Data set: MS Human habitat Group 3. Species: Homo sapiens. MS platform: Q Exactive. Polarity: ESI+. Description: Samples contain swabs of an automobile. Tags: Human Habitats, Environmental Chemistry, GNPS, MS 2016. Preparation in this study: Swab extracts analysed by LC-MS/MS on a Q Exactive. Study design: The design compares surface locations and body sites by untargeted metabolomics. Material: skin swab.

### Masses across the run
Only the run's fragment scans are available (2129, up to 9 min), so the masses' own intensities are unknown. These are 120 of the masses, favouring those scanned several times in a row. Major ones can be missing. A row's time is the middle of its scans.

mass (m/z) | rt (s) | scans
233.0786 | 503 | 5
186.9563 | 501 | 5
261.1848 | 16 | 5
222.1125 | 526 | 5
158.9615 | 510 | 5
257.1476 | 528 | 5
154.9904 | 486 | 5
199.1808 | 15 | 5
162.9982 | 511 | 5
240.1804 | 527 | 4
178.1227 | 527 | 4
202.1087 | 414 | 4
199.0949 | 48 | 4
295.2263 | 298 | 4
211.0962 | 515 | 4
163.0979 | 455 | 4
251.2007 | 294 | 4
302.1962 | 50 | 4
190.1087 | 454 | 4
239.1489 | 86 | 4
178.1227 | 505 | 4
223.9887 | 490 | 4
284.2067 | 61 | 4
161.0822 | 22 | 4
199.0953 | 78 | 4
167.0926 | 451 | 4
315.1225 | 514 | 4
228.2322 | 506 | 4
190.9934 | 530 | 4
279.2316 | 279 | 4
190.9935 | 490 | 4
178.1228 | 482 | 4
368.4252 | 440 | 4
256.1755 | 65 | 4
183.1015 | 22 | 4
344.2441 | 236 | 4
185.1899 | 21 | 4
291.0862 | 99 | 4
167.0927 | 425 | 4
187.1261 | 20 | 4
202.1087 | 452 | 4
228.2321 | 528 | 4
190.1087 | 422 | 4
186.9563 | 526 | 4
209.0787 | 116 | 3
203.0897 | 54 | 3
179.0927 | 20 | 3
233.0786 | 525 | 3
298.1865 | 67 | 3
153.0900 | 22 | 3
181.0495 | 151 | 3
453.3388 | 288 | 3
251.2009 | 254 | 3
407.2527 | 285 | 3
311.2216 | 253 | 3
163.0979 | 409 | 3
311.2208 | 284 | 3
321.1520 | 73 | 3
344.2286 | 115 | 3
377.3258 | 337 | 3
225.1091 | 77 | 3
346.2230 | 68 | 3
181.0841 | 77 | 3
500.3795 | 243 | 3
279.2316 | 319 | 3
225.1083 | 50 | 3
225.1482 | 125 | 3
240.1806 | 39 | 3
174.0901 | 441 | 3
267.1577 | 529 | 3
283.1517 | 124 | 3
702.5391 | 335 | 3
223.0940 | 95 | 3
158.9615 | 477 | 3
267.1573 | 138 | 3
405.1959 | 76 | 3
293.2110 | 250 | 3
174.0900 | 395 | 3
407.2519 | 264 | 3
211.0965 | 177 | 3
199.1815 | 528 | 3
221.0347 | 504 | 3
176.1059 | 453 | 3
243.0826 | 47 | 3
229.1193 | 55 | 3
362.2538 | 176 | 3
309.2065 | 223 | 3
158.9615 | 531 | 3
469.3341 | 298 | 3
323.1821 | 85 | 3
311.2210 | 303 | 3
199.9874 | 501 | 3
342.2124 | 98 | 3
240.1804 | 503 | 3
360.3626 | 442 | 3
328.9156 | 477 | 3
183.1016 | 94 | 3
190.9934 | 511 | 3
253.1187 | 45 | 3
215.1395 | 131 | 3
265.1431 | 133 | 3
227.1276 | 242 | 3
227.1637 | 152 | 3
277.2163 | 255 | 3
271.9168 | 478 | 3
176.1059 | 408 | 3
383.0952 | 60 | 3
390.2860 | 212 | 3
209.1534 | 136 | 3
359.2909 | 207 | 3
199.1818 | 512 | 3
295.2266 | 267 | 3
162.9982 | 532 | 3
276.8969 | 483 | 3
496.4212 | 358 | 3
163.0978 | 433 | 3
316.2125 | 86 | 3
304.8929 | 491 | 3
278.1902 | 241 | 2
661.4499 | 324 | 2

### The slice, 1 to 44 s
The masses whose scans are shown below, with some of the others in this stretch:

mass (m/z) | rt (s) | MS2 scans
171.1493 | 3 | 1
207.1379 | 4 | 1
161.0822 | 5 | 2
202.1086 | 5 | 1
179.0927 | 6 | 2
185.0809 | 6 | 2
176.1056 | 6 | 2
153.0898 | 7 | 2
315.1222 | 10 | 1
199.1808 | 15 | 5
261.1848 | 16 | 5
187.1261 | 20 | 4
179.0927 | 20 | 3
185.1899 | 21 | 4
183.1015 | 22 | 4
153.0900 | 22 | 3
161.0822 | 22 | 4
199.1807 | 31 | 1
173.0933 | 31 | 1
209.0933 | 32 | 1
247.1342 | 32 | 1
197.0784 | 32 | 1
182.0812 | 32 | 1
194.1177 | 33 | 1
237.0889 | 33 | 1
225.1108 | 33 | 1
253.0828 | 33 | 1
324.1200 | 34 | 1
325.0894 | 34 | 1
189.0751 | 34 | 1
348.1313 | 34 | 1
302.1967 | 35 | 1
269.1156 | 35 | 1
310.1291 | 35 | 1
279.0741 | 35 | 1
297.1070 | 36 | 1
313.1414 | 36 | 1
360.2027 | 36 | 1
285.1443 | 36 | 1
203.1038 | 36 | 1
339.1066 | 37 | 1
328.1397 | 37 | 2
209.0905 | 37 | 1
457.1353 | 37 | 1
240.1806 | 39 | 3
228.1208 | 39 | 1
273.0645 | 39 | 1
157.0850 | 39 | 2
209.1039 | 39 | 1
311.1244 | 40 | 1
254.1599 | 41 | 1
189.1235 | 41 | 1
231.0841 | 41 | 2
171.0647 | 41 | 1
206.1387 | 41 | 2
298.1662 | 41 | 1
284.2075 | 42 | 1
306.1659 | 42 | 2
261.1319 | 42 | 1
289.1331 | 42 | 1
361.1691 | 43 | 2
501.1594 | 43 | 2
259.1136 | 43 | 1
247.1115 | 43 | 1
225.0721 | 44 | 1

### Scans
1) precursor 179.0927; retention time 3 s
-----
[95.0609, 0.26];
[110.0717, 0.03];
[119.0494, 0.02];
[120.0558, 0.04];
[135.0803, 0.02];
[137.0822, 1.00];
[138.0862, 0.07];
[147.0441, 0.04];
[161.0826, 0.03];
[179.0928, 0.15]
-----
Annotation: Tentative composition C8H11N4O+.
Assigned peaks: 179.0928 = C8H11N4O+ precursor; 137.0822 = C6H9N4+ loss of C2H2O; 95.0609 = C5H7N2+ loss of C3H4N2O

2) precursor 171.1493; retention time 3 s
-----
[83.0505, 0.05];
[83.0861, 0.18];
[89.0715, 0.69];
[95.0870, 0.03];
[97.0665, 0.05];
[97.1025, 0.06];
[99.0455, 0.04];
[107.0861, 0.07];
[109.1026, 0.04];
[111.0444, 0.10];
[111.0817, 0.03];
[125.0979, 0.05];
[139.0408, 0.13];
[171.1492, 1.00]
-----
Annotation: C9H19N2O+; most likely C9H18N2O as [M+H]+. No structure assigned.
Structure candidates for C9H18N2O [M+H]+, most likely first: 3-Cyclohexyl-1,1-dimethylurea, CN(C)C(=O)NC1CCCCC1: 25%; 1-Cyclohexyl-3-ethylurea, CCNC(=O)NC1CCCCC1: 5%; not listed: 70%
Assigned peaks: 171.1492 = C9H19N2O+ precursor; 107.0861 = C8H11+; 89.0715 = C3H9N2O+ loss of C6H10; 83.0861 = C6H11+ loss of C3H8N2O

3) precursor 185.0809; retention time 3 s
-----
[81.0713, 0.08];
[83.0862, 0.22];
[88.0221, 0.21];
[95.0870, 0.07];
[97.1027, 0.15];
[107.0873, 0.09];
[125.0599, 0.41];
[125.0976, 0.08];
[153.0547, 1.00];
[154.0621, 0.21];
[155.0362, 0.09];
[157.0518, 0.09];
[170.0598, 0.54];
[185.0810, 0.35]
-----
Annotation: C9H13O4+; most likely C9H12O4 as [M+H]+. No structure assigned.
Assigned peaks: 185.0810 = C9H13O4+ precursor; 154.0621 = C8H10O3+•; 153.0547 = C8H9O3+ loss of CH4O; 125.0599 = C7H9O2+ loss of C2H4O2; 83.0862 = C6H11+

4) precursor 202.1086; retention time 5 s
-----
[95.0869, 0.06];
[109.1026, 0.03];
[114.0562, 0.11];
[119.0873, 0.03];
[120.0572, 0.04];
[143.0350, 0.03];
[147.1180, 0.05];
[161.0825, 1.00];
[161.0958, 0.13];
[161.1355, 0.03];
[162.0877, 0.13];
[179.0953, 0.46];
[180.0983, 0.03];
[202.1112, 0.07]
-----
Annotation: The ion is C10H12N5+.
Assigned peaks: 202.1112 = C10H12N5+ precursor; 161.0958 = C9H11N3+•; 161.0825 = C8H9N4+ loss of C2H3N

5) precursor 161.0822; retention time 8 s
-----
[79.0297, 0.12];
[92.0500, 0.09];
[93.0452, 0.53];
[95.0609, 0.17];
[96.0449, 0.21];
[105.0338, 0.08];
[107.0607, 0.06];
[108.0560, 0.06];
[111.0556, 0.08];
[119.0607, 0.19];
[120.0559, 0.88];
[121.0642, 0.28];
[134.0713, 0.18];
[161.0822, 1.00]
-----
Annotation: The ion is C8H9N4+.
Assigned peaks: 161.0822 = C8H9N4+ precursor; 134.0713 = C7H8N3+ loss of HCN; 121.0642 = C6H7N3+•; 120.0559 = C6H6N3+ loss of C2H3N; 119.0607 = C7H7N2+ loss of CH2N2; 108.0560 = C5H6N3+ loss of C3H3N; 107.0607 = C6H7N2+ loss of C2H2N2; 95.0609 = C5H7N2+ loss of C3H2N2; 93.0452 = C5H5N2+ loss of C3H4N2; 92.0500 = C6H6N+ loss of C2H3N3; 79.0297 = C4H3N2+ loss of C4H6N2

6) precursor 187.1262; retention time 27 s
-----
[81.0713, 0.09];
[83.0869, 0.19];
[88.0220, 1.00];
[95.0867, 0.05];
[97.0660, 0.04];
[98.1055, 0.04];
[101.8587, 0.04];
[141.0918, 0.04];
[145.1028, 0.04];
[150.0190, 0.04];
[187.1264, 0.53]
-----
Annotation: Tentatively 3-cyclohexyl-1,1-dimethylthiourea, CN(C)C(=S)NC1CCCCC1 (C9H18N2S, [M+H]+).
Structure candidates for C9H18N2S [M+H]+, most likely first: 3-cyclohexyl-1,1-dimethylthiourea, CN(C)C(=S)NC1CCCCC1: 65%; not listed: 35%
Assigned peaks: 187.1264 = C9H19N2S+ precursor; 95.0867 = C7H11+ loss of C2H8N2S; 88.0220 = C3H6NS+ loss of C6H13N

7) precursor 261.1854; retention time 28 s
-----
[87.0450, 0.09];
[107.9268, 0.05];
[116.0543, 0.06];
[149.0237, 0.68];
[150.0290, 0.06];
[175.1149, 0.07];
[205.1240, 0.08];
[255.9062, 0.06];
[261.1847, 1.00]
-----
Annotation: Precursor loses C4H8 to 205.1240. Low-mass fragments fit 87.0450 C4H7O2+.

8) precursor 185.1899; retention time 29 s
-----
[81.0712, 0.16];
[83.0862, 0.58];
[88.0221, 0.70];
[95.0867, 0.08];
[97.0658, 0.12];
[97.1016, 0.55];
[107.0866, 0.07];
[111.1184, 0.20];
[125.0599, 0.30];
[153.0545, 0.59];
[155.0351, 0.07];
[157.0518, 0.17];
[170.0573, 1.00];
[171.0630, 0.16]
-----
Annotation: C12H25O+; most likely C12H24O as [M+H]+. No structure assigned. Some main peaks are unassigned, so the spectrum may be mixed.

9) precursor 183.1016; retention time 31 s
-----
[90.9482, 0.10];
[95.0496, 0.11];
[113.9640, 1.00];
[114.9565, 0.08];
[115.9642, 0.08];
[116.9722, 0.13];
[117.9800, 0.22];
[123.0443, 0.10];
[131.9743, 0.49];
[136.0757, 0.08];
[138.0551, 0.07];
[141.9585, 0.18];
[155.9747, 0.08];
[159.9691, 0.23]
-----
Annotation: Reads as inorganic or metal-containing ion.

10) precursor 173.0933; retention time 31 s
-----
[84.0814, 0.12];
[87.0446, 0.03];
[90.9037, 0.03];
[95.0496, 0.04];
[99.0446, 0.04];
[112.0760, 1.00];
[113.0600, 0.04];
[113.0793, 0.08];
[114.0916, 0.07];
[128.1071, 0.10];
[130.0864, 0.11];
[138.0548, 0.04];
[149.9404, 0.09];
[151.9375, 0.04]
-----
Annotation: C7H13N2O3+; most likely C7H12N2O3 as [M+H]+. No structure assigned.
Assigned peaks: 130.0864 = C6H12NO2+ loss of HNCO; 114.0916 = C6H12NO+ loss of CHNO2; 113.0600 = C6H9O2+ loss of CH4N2O; 112.0760 = C6H10NO+ loss of CH3NO2; 95.0496 = C6H7O+ loss of CH6N2O2; 84.0814 = C5H10N+ loss of C2H3NO3

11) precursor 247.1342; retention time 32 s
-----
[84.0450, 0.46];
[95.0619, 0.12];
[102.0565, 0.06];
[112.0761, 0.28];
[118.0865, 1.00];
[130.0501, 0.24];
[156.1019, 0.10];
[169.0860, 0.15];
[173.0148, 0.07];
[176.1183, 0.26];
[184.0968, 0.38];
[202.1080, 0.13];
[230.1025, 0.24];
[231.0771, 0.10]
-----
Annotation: Low-mass fragments fit 112.0761 C6H10NO+, 84.0450 C4H6NO+. Commonly read as 84.0450 (glutamate or glutamine fragment), though other structures fit.

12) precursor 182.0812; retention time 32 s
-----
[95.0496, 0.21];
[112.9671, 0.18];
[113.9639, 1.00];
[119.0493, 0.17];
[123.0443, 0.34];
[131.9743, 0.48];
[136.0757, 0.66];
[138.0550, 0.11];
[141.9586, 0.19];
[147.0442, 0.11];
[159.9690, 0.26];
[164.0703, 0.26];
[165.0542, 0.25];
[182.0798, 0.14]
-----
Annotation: Likely Tyrosine, NC(Cc1ccc(O)cc1)C(=O)O (C9H11NO3, [M+H]+).

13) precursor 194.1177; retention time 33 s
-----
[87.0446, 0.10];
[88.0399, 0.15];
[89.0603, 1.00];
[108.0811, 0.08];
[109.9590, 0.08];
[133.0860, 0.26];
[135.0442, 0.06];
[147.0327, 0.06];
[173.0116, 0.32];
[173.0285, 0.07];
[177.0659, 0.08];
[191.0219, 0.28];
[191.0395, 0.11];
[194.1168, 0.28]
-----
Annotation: The ion is C11H16NO2+.
Assigned peaks: 194.1168 = C11H16NO2+ precursor; 135.0442 = C8H7O2+ loss of C3H9N; 108.0811 = C7H10N+ loss of C4H6O2; 88.0399 = C3H6NO2+; 87.0446 = C4H7O2+

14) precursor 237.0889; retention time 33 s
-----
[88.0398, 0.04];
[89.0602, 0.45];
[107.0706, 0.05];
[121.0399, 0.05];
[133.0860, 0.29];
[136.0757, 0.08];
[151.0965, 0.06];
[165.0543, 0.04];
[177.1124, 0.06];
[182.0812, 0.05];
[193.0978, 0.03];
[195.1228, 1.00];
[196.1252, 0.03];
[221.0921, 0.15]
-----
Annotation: Low-mass fragments fit 107.0706 C4H11O3+, 89.0602 C4H9O2+. Commonly read as 89.0602 (polyethylene glycol unit), though other structures fit.

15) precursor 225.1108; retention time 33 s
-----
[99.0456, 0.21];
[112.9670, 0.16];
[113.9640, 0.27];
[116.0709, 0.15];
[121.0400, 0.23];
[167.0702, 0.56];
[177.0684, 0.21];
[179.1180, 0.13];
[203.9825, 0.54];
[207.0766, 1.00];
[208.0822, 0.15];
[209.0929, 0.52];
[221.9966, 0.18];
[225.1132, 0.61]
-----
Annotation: Tentative composition C12H17O4+. A better scan would help confirm this. Some main peaks are unassigned, so the spectrum may be mixed.

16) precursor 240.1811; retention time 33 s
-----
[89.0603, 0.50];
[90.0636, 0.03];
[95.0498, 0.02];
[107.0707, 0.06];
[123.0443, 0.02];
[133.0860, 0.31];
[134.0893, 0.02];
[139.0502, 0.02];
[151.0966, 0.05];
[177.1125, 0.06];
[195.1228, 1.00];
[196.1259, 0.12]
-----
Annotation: Likely 3,6,9,12-Tetraoxatetradecan-1-ol, CCOCCOCCOCCOCCO (C10H22O5, [M+NH4]+).
Structure candidates for C10H22O5 [M+NH4]+, most likely first: 3,6,9,12-Tetraoxatetradecan-1-ol, CCOCCOCCOCCOCCO: 72%; not listed: 28%
Assigned peaks: 195.1228 = C8H19O5+ loss of C2H7N; 177.1125 = C8H17O4+; 151.0966 = C6H15O4+ (*OCCOCCOCCO); 107.0707 = C4H11O3+ (*OCCOCCO); 89.0603 = C4H9O2+

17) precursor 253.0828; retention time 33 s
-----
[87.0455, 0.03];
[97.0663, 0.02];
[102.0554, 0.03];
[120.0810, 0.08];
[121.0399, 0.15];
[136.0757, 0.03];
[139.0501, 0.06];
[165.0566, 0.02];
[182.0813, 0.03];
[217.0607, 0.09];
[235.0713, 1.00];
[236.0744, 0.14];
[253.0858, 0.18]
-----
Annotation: C11H13N2O5+; most likely C11H12N2O5 as [M+H]+. No structure assigned.
Structure candidates for C11H12N2O5 [M+H]+, most likely first: O=C(O)CCCC(=O)Nc1ncccc1C(=O)O (in silico): 15%; not listed: 85%
Assigned peaks: 235.0713 = C11H11N2O4+ loss of H2O; 217.0607 = C11H9N2O3+ loss of 2 H2O; 139.0501 = C6H7N2O2+; 121.0399 = C6H5N2O+; 120.0810 = C8H10N+

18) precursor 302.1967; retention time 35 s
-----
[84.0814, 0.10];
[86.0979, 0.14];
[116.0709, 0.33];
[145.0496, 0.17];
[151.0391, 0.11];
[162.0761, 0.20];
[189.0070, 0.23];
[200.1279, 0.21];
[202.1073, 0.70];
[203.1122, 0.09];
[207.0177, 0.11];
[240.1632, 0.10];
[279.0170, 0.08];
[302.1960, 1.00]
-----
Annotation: Tentatively CC1(C)CC(OC(=O)CCC(=O)O)CC(C)(C)N1CCO (C15H27NO5, [M+H]+). A better scan would help confirm this.
Structure candidates for C15H27NO5 [M+H]+, most likely first: CC1(C)CC(OC(=O)CCC(=O)O)CC(C)(C)N1CCO: 62%; not listed: 38%
Assigned peaks: 302.1960 = C15H28NO5+ precursor; 202.1073 = C9H16NO4+; 200.1279 = C10H18NO3+; 162.0761 = C6H12NO4+; 151.0391 = C8H7O3+; 145.0496 = C6H9O4+; 116.0709 = C5H10NO2+; 84.0814 = C5H10N+

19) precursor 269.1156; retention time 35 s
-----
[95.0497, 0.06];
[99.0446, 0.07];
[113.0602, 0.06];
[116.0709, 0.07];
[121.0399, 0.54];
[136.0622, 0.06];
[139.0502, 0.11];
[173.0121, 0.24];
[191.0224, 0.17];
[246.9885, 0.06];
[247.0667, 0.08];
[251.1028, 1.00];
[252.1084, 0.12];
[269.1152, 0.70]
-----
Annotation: Low-mass fragments fit 116.0709 C5H10NO2+, 113.0602 C6H9O2+, 99.0446 C5H7O2+, 95.0497 C6H7O+.

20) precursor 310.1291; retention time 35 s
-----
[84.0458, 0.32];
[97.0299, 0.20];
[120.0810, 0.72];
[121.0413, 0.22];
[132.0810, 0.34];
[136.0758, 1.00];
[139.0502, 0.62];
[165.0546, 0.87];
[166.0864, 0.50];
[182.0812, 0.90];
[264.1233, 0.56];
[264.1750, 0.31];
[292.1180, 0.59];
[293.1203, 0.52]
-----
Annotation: Precursor loses H2O to 292.1180, CH2O2 to 264.1233. Ranked ion formulas (unconfirmed): C15H20NO6+ 0.88. The first would be C15H19NO6 as [M+H]+. If C15H20NO6+: peaks explained: 292.1180 C15H18NO5+, 264.1233 C14H18NO4+, 182.0812 C9H12NO3+, 166.0864 C9H12NO2+, 165.0546 C9H9O3+, 136.0758 C8H10NO+, 132.0810 C9H10N+, 120.0810 C8H10N+. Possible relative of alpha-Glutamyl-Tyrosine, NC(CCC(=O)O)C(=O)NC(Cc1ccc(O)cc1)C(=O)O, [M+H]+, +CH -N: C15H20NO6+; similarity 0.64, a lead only.

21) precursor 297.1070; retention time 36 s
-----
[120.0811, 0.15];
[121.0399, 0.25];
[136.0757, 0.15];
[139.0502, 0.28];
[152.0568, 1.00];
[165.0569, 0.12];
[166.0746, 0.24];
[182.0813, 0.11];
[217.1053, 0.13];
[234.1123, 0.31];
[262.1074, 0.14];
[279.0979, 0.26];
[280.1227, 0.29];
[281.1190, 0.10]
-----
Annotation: Precursor loses H2O to 279.0979. Low-mass fragments fit 139.0502 C6H7N2O2+, 120.0811 C8H10N+.

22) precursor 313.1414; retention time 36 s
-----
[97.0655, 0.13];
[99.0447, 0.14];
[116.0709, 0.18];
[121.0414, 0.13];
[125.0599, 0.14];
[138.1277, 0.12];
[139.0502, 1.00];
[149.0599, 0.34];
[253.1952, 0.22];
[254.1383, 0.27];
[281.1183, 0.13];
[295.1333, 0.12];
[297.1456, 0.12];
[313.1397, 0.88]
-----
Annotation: Low-mass fragments fit 139.0502 C6H7N2O2+, 138.1277 C9H16N+, 125.0599 C7H9O2+, 116.0709 C5H10NO2+, 99.0447 C5H7O2+, 97.0655 C6H9O+.

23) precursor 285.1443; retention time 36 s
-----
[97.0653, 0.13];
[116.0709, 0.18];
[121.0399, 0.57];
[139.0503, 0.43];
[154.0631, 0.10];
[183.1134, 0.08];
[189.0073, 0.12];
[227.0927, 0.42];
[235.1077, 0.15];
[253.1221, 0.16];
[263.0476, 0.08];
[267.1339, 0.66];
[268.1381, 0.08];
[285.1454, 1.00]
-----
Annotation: Formula only (level 4): C13H20N2O5, [M+H]+.
Assigned peaks: 285.1454 = C13H21N2O5+ precursor; 267.1339 = C13H19N2O4+ loss of H2O; 235.1077 = C12H15N2O3+; 227.0927 = C11H15O5+ loss of C2H6N2; 183.1134 = C9H15N2O2+; 154.0631 = C8H10O3+•; 139.0503 = C6H7N2O2+; 121.0399 = C6H5N2O+; 116.0709 = C5H10NO2+; 97.0653 = C6H9O+

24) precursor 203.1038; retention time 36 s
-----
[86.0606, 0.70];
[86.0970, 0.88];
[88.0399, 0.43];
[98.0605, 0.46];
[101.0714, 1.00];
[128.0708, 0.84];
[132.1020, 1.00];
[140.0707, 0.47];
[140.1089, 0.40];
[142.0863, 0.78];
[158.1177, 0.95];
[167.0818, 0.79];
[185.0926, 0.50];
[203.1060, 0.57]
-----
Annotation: Precursor loses H2O to 185.0926. Low-mass fragments fit 101.0714 C4H9N2O+, 98.0605 C5H8NO+, 88.0399 C3H6NO2+, 86.0970 C5H12N+, 86.0606 C4H8NO+. Commonly read as 86.0970 (leucine or isoleucine immonium), though other structures fit.

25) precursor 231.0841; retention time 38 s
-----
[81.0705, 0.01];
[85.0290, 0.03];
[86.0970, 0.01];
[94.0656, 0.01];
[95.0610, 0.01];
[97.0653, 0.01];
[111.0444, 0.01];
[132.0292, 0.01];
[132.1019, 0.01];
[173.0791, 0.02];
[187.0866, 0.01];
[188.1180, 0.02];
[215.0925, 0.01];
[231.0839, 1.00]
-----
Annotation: Low-mass fragments fit 95.0610 C5H7N2+, 94.0656 C6H8N+, 81.0705 C6H9+.

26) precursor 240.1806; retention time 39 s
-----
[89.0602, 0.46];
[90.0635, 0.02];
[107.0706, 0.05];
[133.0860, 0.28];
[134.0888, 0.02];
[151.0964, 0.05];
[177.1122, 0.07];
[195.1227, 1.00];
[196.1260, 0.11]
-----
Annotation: Likely 3,6,9,12-Tetraoxatetradecan-1-ol, CCOCCOCCOCCOCCO (C10H22O5, [M+NH4]+).
Structure candidates for C10H22O5 [M+NH4]+, most likely first: 3,6,9,12-Tetraoxatetradecan-1-ol, CCOCCOCCOCCOCCO: 73%; not listed: 27%
Assigned peaks: 195.1227 = C8H19O5+ loss of C2H7N; 177.1122 = C8H17O4+; 151.0964 = C6H15O4+ (*OCCOCCOCCO); 107.0706 = C4H11O3+ (*OCCOCCO); 89.0602 = C4H9O2+

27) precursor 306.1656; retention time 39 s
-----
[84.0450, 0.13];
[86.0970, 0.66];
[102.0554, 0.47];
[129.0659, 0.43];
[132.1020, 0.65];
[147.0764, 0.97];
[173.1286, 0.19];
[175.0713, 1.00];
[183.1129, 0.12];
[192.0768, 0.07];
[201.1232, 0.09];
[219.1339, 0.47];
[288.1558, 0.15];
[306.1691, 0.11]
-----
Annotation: C12H24N3O6+; most likely C12H23N3O6 as [M+H]+. No structure assigned.
Structure candidates for C12H23N3O6 [M+H]+, most likely first: Ser-Ser-Leu, CC(C)CC(NC(=O)C(CO)NC(=O)C(N)CO)C(=O)O: 49%; Ser-Ser-Ile, CCC(C)C(NC(=O)C(CO)NC(=O)C(N)CO)C(=O)O: 10%; not listed: 41%
Assigned peaks: 306.1691 = C12H24N3O6+ precursor; 288.1558 = C12H22N3O5+ loss of H2O; 219.1339 = C9H19N2O4+ loss of C3H5NO2; 201.1232 = C9H17N2O3+; 192.0768 = C9H10N3O2+; 183.1129 = C9H15N2O2+; 175.0713 = C6H11N2O4+; 173.1286 = C8H17N2O2+; 147.0764 = C5H11N2O3+; 132.1020 = C6H14NO2+; 129.0659 = C5H9N2O2+; 102.0554 = C4H8NO2+; 86.0970 = C5H12N+; 84.0450 = C4H6NO+

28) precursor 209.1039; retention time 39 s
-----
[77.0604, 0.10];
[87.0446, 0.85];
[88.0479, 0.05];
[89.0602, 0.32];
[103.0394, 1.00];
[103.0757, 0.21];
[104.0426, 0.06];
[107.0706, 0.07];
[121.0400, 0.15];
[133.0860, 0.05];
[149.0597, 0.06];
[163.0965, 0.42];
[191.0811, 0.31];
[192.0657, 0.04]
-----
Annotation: Low-mass fragments fit 107.0706 C4H11O3+, 103.0757 C5H11O2+, 103.0394 C4H7O3+, 89.0602 C4H9O2+, 87.0446 C4H7O2+, 77.0604 C3H9O2+. Commonly read as 89.0602 (polyethylene glycol unit), though other structures fit.

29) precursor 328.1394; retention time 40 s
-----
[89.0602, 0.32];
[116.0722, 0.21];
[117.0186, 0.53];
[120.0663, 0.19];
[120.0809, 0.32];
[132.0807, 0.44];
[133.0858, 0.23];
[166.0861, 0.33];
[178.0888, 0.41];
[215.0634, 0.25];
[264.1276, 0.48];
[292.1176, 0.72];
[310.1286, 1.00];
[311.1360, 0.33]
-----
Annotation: C15H22NO7+; most likely C15H21NO7 as [M+H]+. No structure assigned.
Structure candidates for C15H21NO7 [M+H]+, most likely first: O=CC(NC(Cc1ccccc1)C(=O)O)C(O)C(O)C(O)CO: 10%; not listed: 90%
Assigned peaks: 311.1360 = C15H21NO6+•; 310.1286 = C15H20NO6+ loss of H2O; 292.1176 = C15H18NO5+ loss of 2 H2O; 166.0861 = C9H12NO2+; 132.0807 = C9H10N+; 120.0809 = C8H10N+; 120.0663 = C4H10NO3+; 117.0186 = C4H5O4+; 89.0602 = C4H9O2+

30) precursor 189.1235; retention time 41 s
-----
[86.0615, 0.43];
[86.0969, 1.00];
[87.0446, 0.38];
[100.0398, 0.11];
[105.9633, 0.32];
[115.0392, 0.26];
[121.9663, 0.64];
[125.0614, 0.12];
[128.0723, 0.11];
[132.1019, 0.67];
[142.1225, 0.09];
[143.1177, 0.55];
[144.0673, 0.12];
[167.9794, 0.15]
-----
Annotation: C8H17N2O3+; most likely C8H16N2O3 as [M+H]+. No structure assigned.
Structure candidates for C8H16N2O3 [M+H]+, most likely first: Gly-Leu, CC(C)CC(NC(=O)CN)C(=O)O: 28%; Gly-Ile, CCC(C)C(NC(=O)CN)C(=O)O: 7%; H-Gly-NLE-OH, CCCCC(NC(=O)CN)C(=O)O: 4%; not listed: 61%
Assigned peaks: 143.1177 = C7H15N2O+ loss of CH2O2; 132.1019 = C6H14NO2+ loss of C2H3NO; 115.0392 = C5H7O3+ loss of C3H10N2; 100.0398 = C4H6NO2+ loss of C4H11NO; 87.0446 = C4H7O2+; 86.0969 = C5H12N+

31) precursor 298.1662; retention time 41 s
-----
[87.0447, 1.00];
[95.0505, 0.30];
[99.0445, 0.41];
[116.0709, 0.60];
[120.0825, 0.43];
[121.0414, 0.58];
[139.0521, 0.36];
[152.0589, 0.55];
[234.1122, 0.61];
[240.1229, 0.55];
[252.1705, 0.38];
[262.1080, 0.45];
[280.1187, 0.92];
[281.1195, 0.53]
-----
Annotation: Low-mass fragments fit 116.0709 C5H10NO2+, 99.0445 C5H7O2+, 87.0447 C4H7O2+.

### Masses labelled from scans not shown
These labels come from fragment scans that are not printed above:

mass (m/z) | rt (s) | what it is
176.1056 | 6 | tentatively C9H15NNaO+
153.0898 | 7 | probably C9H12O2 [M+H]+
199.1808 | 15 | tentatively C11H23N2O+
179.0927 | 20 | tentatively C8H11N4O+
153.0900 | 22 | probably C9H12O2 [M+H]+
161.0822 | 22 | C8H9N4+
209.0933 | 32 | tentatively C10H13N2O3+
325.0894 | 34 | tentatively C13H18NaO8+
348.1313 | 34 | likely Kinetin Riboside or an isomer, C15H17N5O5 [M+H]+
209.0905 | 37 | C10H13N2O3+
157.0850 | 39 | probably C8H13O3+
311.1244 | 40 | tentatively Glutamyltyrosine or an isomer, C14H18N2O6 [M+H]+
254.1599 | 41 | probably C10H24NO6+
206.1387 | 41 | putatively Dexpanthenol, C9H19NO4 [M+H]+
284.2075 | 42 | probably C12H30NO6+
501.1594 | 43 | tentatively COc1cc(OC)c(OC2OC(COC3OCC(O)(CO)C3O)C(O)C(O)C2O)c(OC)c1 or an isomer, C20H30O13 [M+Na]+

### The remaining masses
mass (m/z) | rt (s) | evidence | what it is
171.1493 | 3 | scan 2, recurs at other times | probably C9H18N2O [M+H]+ (perhaps background, or a peak's tail)
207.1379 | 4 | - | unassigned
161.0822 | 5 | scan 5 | C8H9N4+
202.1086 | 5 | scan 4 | C10H12N5+
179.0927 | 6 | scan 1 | tentatively C8H11N4O+
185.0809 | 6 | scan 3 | probably C9H12O4 [M+H]+
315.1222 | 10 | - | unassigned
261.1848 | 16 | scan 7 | unassigned
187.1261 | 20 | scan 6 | tentatively 3-cyclohexyl-1,1-dimethylthiourea, C9H18N2S [M+H]+
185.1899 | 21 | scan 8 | probably C12H24O [M+H]+ (the spectrum may be mixed)
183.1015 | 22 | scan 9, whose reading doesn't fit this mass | unassigned
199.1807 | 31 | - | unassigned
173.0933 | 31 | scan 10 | probably C7H12N2O3 [M+H]+
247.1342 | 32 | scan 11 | unassigned
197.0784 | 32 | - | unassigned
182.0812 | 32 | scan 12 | likely Tyrosine, C9H11NO3 [M+H]+
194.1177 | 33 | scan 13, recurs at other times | C11H16NO2+ (perhaps background, or a peak's tail)
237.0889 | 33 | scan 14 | unassigned
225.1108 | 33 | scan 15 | tentatively C12H17O4+ (the spectrum may be mixed)
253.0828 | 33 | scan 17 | probably C11H12N2O5 [M+H]+
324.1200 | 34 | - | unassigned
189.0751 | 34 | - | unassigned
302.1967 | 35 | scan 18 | tentatively CC1(C)CC(OC(=O)CCC(=O)O)CC(C)(C)N1CCO, C15H27NO5 [M+H]+, usually a lab contaminant
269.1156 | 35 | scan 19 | unassigned
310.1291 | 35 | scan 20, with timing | probably [M+H-H2O]+ of the molecule that gives 328.1397 (C15H21NO7)
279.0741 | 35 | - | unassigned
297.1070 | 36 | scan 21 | unassigned
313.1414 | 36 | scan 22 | unassigned
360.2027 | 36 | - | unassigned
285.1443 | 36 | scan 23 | probably C13H20N2O5 [M+H]+
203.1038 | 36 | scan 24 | unassigned
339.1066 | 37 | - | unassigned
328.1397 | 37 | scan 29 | probably C15H21NO7 [M+H]+
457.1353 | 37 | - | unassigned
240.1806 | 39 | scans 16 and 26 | likely 3,6,9,12-Tetraoxatetradecan-1-ol, C10H22O5 [M+NH4]+, usually a lab contaminant
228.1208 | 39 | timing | probably [M+Na]+ of the molecule that gives 206.1387 (putatively Dexpanthenol)
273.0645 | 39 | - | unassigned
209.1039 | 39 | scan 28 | unassigned
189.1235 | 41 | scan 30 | probably C8H16N2O3 [M+H]+
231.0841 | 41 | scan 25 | unassigned
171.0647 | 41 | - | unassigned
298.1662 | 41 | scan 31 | unassigned
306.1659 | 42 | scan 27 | probably C12H23N3O6 [M+H]+
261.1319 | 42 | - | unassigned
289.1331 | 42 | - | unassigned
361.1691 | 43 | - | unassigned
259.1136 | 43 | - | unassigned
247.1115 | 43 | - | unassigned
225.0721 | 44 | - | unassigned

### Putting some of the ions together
- At 37 s, 2 masses probably come from one molecule, C15H21NO7: 328.1397 [M+H]+ and 310.1291 [M+H-H2O]+.
- At 41 s, 2 masses probably come from one molecule, putatively Dexpanthenol (C9H19NO4): 206.1387 [M+H]+ and 228.1208 [M+Na]+.